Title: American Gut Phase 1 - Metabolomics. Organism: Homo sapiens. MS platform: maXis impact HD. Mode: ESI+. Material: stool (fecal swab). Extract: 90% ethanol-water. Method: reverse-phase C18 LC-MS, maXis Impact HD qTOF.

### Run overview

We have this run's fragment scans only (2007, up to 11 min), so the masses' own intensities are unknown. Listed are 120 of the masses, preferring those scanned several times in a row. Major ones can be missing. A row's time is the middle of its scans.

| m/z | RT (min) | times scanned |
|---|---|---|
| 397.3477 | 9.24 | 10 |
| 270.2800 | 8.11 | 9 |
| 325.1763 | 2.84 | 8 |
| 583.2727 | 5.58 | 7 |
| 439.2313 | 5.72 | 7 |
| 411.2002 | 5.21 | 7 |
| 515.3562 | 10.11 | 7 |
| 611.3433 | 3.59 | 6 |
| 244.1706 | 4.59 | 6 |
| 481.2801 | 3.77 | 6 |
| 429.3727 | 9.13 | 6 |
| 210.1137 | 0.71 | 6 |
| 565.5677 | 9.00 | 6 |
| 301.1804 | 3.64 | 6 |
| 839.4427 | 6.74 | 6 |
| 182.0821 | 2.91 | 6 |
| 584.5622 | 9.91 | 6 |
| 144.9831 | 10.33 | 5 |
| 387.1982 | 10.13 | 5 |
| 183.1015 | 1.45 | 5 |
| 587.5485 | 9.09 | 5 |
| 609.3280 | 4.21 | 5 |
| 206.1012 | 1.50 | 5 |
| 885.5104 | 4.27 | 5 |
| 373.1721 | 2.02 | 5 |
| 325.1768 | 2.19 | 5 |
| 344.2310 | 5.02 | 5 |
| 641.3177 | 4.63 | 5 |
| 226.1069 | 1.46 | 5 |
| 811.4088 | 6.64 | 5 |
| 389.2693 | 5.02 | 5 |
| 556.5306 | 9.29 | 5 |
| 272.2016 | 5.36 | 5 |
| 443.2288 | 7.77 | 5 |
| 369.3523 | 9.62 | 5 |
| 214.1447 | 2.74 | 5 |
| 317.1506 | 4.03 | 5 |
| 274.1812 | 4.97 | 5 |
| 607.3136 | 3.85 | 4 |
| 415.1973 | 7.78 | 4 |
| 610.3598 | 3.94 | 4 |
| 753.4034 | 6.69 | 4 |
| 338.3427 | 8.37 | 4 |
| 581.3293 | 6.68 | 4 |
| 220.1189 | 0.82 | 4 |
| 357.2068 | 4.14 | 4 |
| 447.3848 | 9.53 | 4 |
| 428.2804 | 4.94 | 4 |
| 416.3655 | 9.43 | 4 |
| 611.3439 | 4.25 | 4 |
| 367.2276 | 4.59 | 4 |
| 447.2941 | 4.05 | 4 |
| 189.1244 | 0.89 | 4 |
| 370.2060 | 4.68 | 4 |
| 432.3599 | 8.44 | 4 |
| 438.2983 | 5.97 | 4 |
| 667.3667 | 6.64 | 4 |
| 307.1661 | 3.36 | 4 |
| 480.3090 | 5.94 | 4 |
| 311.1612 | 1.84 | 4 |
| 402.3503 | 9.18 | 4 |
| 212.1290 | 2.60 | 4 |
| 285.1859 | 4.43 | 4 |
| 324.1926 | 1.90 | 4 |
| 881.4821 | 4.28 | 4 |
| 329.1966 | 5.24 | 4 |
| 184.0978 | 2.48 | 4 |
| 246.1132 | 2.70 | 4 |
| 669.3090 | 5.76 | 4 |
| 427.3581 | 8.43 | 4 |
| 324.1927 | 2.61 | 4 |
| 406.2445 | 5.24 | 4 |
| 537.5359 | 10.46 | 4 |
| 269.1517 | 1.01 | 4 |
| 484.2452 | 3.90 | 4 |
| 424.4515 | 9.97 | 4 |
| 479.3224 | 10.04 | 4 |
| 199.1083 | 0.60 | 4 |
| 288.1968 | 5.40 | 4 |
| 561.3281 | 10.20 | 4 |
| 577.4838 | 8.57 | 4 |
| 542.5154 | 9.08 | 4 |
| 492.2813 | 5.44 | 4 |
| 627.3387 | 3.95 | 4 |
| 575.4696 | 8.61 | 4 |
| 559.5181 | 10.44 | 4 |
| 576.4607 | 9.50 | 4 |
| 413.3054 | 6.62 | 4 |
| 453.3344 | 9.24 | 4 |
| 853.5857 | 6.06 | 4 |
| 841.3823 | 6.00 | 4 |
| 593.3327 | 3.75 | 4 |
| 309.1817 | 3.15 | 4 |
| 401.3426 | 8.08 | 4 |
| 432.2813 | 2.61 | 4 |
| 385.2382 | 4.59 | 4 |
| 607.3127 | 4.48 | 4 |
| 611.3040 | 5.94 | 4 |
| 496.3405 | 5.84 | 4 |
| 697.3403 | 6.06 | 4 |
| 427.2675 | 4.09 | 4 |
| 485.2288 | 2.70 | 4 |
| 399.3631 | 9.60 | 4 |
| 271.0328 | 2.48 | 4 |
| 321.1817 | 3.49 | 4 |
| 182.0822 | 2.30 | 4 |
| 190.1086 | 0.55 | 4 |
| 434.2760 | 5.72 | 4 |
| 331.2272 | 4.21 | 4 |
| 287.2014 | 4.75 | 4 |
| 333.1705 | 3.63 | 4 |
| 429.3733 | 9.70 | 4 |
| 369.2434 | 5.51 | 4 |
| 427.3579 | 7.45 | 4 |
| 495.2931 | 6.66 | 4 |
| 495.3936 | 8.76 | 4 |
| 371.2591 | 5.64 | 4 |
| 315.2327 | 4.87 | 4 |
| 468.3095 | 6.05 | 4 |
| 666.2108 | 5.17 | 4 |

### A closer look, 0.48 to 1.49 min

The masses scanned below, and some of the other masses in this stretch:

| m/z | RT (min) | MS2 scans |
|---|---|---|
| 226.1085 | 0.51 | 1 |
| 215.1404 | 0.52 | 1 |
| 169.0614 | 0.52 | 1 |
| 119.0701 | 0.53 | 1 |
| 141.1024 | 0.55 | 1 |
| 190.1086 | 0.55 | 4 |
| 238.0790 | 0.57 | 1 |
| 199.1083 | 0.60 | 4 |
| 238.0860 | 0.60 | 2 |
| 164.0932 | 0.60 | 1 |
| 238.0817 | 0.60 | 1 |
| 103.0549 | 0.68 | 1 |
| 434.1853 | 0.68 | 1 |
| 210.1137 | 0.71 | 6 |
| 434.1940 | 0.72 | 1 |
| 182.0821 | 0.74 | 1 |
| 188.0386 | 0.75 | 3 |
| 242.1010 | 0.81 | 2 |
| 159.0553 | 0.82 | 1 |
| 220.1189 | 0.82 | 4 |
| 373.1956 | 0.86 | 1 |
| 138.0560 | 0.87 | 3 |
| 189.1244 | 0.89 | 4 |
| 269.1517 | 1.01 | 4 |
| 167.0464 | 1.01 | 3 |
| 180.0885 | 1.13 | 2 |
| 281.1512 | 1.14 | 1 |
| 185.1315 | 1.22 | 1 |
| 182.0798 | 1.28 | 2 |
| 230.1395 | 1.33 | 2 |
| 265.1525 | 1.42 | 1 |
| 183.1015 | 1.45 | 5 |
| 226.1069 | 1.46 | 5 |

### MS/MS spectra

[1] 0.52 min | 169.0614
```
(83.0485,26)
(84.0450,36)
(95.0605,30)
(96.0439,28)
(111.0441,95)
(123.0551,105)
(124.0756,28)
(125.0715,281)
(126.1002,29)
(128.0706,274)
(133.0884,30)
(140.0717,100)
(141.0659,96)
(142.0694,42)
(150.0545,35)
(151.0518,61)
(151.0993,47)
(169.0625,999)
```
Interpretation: C7H9N2O3+; most likely C7H8N2O3 as [M+H]+. No structure assigned.
Annotated peaks: 169.0625 = C7H9N2O3+ precursor; 151.0518 = C7H7N2O2+ (loss of H2O); 141.0659 = C6H9N2O2+ (loss of CO); 125.0715 = C6H9N2O+ (loss of CO2); 123.0551 = C6H7N2O+ (loss of CH2O2); 111.0441 = C6H7O2+ (loss of CH2N2O); 95.0605 = C5H7N2+ (loss of C2H2O3); 84.0450 = C4H6NO+ (loss of C3H3NO2)

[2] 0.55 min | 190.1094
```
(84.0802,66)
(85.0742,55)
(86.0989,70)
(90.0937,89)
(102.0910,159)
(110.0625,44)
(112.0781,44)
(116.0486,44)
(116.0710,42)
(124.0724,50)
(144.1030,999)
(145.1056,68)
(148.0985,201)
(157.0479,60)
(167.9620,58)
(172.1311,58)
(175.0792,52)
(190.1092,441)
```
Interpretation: Neutral losses: C2H2O to 148.0985. Fragments with one fitting formula: 148.0985 C6H14NO3+, 144.1030 C7H14NO2+.

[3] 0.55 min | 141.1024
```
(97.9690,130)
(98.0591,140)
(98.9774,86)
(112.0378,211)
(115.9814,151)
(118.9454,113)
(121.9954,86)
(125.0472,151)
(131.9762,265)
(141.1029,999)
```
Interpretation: Ion formula probably C7H13N2O+.

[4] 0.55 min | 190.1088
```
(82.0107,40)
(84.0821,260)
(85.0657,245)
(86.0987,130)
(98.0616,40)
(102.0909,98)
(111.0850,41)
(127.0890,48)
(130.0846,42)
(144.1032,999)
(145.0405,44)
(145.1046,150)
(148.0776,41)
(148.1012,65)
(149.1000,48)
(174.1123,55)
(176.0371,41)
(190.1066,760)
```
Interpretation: Neutral losses: CH2O2 to 144.1032. Fragments with one fitting formula: 144.1032 C7H14NO2+, 85.0657 C5H9O+.

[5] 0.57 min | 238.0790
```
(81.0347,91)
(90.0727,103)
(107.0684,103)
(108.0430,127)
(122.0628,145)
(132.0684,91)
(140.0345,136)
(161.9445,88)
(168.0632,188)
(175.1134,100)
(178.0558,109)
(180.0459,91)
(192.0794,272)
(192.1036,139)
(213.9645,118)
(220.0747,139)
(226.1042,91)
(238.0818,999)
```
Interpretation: Fragments with one fitting formula: 140.0345 C6H6NO3+.

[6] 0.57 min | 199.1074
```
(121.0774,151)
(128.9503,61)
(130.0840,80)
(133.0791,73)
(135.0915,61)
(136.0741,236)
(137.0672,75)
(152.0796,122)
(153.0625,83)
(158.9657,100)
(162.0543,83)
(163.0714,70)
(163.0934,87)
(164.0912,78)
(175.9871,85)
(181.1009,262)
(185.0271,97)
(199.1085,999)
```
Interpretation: Ion formula probably C9H15N2O3+. This ion alone may not settle the call.

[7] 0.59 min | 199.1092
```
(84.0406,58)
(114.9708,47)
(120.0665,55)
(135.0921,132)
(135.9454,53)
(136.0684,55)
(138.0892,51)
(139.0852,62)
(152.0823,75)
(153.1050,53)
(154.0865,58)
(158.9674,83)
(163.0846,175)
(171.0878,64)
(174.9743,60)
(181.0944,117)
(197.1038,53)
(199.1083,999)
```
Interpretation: Ion formula probably C9H15N2O3+. This ion alone may not settle the call.

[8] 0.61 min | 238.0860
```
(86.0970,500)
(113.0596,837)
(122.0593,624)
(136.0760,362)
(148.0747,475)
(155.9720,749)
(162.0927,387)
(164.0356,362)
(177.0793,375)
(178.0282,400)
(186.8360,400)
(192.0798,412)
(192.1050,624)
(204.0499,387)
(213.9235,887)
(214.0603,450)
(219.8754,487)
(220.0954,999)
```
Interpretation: Fragments with one fitting formula: 86.0970 C5H12N+.

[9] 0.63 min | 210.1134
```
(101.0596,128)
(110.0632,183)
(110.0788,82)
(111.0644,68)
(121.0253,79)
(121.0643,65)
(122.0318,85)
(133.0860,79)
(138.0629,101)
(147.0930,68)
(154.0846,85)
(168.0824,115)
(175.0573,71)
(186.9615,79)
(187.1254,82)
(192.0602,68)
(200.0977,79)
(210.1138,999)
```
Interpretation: Ion formula probably C11H16NO3+. A better scan would help confirm this.

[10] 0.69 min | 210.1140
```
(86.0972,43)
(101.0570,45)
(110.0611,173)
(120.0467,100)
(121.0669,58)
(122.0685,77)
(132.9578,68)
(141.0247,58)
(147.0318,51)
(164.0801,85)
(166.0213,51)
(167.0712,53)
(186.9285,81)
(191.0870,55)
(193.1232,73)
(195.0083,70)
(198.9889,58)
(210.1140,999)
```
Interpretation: Ion formula probably C11H16NO3+. A better scan would help confirm this.

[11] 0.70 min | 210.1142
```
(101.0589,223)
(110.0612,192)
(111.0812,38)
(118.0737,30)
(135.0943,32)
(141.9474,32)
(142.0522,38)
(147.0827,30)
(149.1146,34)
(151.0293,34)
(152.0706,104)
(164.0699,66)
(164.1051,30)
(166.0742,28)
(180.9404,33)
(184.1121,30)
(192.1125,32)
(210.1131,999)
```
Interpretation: Neutral losses: C5H8 to 142.0522. Fragments with one fitting formula: 111.0812 C7H11O+, 110.0612 C6H8NO+.

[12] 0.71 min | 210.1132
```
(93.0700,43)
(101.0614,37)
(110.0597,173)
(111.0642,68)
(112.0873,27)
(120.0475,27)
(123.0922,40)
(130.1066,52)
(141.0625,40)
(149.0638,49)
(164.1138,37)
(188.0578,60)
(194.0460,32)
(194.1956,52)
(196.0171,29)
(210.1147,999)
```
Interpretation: Ion formula probably C11H16NO3+. A better scan would help confirm this.

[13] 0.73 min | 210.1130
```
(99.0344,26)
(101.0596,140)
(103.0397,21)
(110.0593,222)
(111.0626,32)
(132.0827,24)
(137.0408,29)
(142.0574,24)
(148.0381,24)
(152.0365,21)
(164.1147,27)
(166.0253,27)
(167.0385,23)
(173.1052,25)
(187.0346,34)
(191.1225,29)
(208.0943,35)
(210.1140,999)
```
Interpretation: Ion formula probably C11H16NO3+.

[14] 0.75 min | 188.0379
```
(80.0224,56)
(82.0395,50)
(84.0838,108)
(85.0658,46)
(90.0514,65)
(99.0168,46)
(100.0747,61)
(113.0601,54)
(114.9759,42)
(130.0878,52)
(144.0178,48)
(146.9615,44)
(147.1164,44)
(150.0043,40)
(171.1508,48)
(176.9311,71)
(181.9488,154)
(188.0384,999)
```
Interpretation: Fragments with one fitting formula: 85.0658 C5H9O+.

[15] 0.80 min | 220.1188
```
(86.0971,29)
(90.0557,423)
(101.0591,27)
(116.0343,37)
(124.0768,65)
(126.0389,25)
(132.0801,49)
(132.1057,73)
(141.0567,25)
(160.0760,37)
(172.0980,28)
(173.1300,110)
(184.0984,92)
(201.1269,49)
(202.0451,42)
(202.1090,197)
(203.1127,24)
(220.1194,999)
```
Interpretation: Tentatively pantothenic acid, CC(C)(CO)C(O)C(=O)NCCC(=O)O (C9H17NO5, [M+H]+).
Annotated peaks: 220.1194 = C9H18NO5+ precursor; 202.1090 = C9H16NO4+ (loss of H2O); 184.0984 = C9H14NO3+ (loss of 2 H2O); 172.0980 = C8H14NO3+ (loss of CH4O2); 124.0768 = C7H10NO+; 116.0343 = C4H6NO3+ (loss of C5H12O2); 90.0557 = C3H8NO2+ (loss of C6H10O3); 86.0971 = C5H12N+ (loss of C4H6O5)
Ranked candidates for C9H17NO5 [M+H]+: pantothenic acid, CC(C)(CO)C(O)C(=O)NCCC(=O)O, p=58%; other, p=42%

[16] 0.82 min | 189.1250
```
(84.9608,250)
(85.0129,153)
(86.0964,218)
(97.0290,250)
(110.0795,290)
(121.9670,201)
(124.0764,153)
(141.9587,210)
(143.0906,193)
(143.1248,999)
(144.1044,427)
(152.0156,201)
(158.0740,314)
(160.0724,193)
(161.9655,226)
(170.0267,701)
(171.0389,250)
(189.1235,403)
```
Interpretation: Neutral losses: CH3NO to 144.1044. Fragments with one fitting formula: 86.0964 C5H12N+.

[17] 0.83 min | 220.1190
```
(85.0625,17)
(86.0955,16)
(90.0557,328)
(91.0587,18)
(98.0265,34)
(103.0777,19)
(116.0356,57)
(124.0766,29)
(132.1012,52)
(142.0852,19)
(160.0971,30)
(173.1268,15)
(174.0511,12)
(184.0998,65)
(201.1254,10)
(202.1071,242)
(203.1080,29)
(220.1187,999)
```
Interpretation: Ion formula C9H18NO5+; adduct and structure open. A better scan would help confirm this.

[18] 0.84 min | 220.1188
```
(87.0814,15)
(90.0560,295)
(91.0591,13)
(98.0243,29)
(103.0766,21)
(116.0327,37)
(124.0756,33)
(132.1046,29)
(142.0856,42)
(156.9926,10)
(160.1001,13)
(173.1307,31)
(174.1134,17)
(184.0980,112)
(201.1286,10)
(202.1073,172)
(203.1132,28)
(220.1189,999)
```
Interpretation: C9H17NO5, seen as [M+H]+. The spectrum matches pantothenic acid, CC(C)(CO)C(O)C(=O)NCCC(=O)O (MSI level 2). No standard was run, so an isomer is possible.
Annotated peaks: 220.1189 = C9H18NO5+ precursor; 184.0980 = C9H14NO3+ (loss of 2 H2O); 174.1134 = C8H16NO3+ (loss of CH2O2); 124.0756 = C7H10NO+; 103.0766 = C5H11O2+ (loss of C4H7NO3); 98.0243 = C4H4NO2+; 90.0560 = C3H8NO2+ (loss of C6H10O3); 87.0814 = C5H11O+ (loss of C4H7NO4)

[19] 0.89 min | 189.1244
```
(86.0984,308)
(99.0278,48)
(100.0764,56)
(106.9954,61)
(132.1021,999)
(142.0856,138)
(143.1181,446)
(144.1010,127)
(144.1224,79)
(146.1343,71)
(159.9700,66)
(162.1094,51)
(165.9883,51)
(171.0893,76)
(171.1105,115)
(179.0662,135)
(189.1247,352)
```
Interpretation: [M+H]+ of C8H16N2O3; probably Gly-Leu, CC(C)CC(NC(=O)CN)C(=O)O or a near isomer. Class: Carboxylic acids and derivatives. A better scan would help confirm this.
Annotated peaks: 189.1247 = C8H17N2O3+ precursor; 143.1181 = C7H15N2O+ (loss of CH2O2); 132.1021 = C6H14NO2+ (loss of C2H3NO); 100.0764 = C5H10NO+ (loss of C3H7NO2)

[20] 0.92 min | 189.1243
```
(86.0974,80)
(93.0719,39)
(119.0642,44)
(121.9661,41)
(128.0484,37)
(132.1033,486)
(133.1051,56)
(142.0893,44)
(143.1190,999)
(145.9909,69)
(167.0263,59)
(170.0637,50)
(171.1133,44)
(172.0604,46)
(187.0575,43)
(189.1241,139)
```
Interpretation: C8H17N2O3+; most likely C8H16N2O3 as [M+H]+. No structure assigned. Class: Carboxylic acids and derivatives. A better scan would help confirm this.
Annotated peaks: 189.1241 = C8H17N2O3+ precursor; 171.1133 = C8H15N2O2+ (loss of H2O); 143.1190 = C7H15N2O+ (loss of CH2O2); 132.1033 = C6H14NO2+ (loss of C2H3NO); 86.0974 = C5H12N+ (loss of C3H5NO3)

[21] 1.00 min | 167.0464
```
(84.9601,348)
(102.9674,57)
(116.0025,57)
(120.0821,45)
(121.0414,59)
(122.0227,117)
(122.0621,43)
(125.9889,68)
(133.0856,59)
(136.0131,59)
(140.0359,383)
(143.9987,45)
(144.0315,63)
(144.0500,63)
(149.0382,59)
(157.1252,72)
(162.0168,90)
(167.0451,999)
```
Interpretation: Ion formula probably C7H7N2O3+. A better scan would help confirm this.

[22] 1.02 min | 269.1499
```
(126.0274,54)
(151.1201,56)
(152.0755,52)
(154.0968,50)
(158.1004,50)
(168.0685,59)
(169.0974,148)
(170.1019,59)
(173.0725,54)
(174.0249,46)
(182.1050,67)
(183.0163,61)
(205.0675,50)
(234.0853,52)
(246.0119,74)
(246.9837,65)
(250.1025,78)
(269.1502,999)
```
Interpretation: Ion formula probably C13H21N2O4+. This ion alone may not settle the call.

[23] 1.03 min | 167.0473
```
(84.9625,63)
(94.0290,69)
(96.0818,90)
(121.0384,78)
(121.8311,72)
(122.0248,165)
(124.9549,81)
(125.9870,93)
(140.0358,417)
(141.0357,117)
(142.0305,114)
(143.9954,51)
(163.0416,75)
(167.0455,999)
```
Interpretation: Fragments with one fitting formula: 140.0358 C6H6NO3+.

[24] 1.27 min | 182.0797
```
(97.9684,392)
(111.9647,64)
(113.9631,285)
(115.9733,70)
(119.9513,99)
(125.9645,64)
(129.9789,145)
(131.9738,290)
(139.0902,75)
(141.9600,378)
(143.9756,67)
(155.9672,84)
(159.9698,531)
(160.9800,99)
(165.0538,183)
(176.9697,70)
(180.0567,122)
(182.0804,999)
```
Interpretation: Likely inorganic or metal-containing ion.

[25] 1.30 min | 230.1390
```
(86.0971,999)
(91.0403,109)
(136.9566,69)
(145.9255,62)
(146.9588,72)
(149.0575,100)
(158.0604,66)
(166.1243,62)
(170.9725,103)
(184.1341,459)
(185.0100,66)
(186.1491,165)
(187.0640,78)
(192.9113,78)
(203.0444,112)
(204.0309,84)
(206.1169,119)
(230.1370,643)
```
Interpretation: Ranked ion formulas (unconfirmed): C11H20NO4+, score 0.83. If right, neutral C11H19NO4, [M+H]+. Under C11H20NO4+: peaks explained: 186.1491 C10H20NO2+, 184.1341 C10H18NO2+, 166.1243 C10H16NO+, 91.0403 C3H7O3+, 86.0971 C5H12N+. Neutral losses: CO2 to 186.1491, CH2O2 to 184.1341.

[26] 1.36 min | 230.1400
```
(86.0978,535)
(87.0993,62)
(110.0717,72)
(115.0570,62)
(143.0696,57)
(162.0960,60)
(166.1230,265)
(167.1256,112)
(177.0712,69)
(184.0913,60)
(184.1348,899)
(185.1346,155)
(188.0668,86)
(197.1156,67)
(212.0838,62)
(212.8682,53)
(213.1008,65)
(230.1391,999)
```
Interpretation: C11H20NO4+; most likely C11H19NO4 as [M+H]+. No structure assigned. A better scan would help confirm this.
Annotated peaks: 230.1391 = C11H20NO4+ precursor; 184.1348 = C10H18NO2+ (loss of CH2O2); 166.1230 = C10H16NO+ (loss of CH2O2 + H2O); 86.0978 = C5H12N+ (loss of C6H8O4)

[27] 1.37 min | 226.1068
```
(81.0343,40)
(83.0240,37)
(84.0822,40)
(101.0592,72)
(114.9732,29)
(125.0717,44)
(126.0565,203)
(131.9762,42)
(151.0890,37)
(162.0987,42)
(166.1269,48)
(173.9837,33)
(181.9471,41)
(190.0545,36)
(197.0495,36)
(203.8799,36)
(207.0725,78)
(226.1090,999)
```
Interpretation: Ion formula probably C11H16NO4+. A better scan would help confirm this.

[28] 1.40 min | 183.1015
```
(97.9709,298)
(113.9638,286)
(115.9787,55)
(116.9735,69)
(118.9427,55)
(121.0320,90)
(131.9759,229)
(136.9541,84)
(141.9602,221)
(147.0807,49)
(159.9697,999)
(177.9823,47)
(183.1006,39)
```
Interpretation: Likely inorganic or metal-containing ion.

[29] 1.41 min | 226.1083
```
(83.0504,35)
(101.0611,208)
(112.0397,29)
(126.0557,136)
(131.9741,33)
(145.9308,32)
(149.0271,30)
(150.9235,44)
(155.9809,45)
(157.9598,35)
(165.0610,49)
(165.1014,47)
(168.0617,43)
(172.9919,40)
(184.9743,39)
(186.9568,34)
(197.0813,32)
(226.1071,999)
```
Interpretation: Ranked ion formulas (unconfirmed): C11H16NO4+, score 0.14. Fragments with one fitting formula: 126.0557 C6H8NO2+, 112.0397 C5H6NO2+, 101.0611 C5H9O2+, 83.0504 C5H7O+.

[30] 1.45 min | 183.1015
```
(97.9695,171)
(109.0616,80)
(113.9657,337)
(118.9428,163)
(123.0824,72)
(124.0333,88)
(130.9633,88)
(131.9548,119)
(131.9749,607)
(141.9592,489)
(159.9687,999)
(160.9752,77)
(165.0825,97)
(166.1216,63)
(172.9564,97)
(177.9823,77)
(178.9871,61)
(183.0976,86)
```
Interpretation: Likely inorganic or metal-containing ion.

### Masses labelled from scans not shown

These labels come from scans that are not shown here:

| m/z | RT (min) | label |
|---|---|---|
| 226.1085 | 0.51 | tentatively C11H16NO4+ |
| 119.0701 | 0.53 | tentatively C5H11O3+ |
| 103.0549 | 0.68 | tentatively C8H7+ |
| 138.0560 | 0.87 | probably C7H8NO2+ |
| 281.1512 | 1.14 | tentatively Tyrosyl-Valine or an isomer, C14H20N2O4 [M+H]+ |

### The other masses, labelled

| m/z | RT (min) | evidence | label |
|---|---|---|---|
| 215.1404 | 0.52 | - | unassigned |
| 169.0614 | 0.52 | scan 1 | probably C7H8N2O3 [M+H]+ |
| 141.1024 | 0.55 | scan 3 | tentatively C7H13N2O+ |
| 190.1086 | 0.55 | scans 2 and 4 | unassigned |
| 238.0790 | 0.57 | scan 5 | unassigned |
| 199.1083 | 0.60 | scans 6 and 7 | tentatively C9H15N2O3+ |
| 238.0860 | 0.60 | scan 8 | unassigned |
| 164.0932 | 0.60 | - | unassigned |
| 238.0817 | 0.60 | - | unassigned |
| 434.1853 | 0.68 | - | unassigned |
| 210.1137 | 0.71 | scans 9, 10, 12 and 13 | tentatively C11H16NO3+ |
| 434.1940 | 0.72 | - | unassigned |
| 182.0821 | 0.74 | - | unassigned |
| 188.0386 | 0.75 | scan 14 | unassigned |
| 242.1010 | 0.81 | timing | probably [M+Na]+ of the molecule that gives 220.1189 (putatively pantothenic acid) |
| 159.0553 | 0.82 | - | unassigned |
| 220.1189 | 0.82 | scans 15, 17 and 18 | putatively pantothenic acid, C9H17NO5 [M+H]+ |
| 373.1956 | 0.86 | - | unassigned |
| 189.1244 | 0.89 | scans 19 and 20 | likely Gly-Leu or an isomer, C8H16N2O3 [M+H]+ |
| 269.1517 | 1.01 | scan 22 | tentatively C13H21N2O4+ |
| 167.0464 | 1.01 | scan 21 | tentatively C7H7N2O3+ |
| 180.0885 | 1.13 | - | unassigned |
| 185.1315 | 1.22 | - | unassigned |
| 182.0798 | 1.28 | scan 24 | probably an inorganic or metal-containing ion |
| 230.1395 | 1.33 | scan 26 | probably C11H19NO4 [M+H]+ |
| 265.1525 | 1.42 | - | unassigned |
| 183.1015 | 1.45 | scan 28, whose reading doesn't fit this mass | unassigned |
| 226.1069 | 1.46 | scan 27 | tentatively C11H16NO4+ |

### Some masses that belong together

- At 0.82 min, 2 masses probably come from one molecule, putatively pantothenic acid (C9H17NO5): 220.1189 [M+H]+ and 242.1010 [M+Na]+.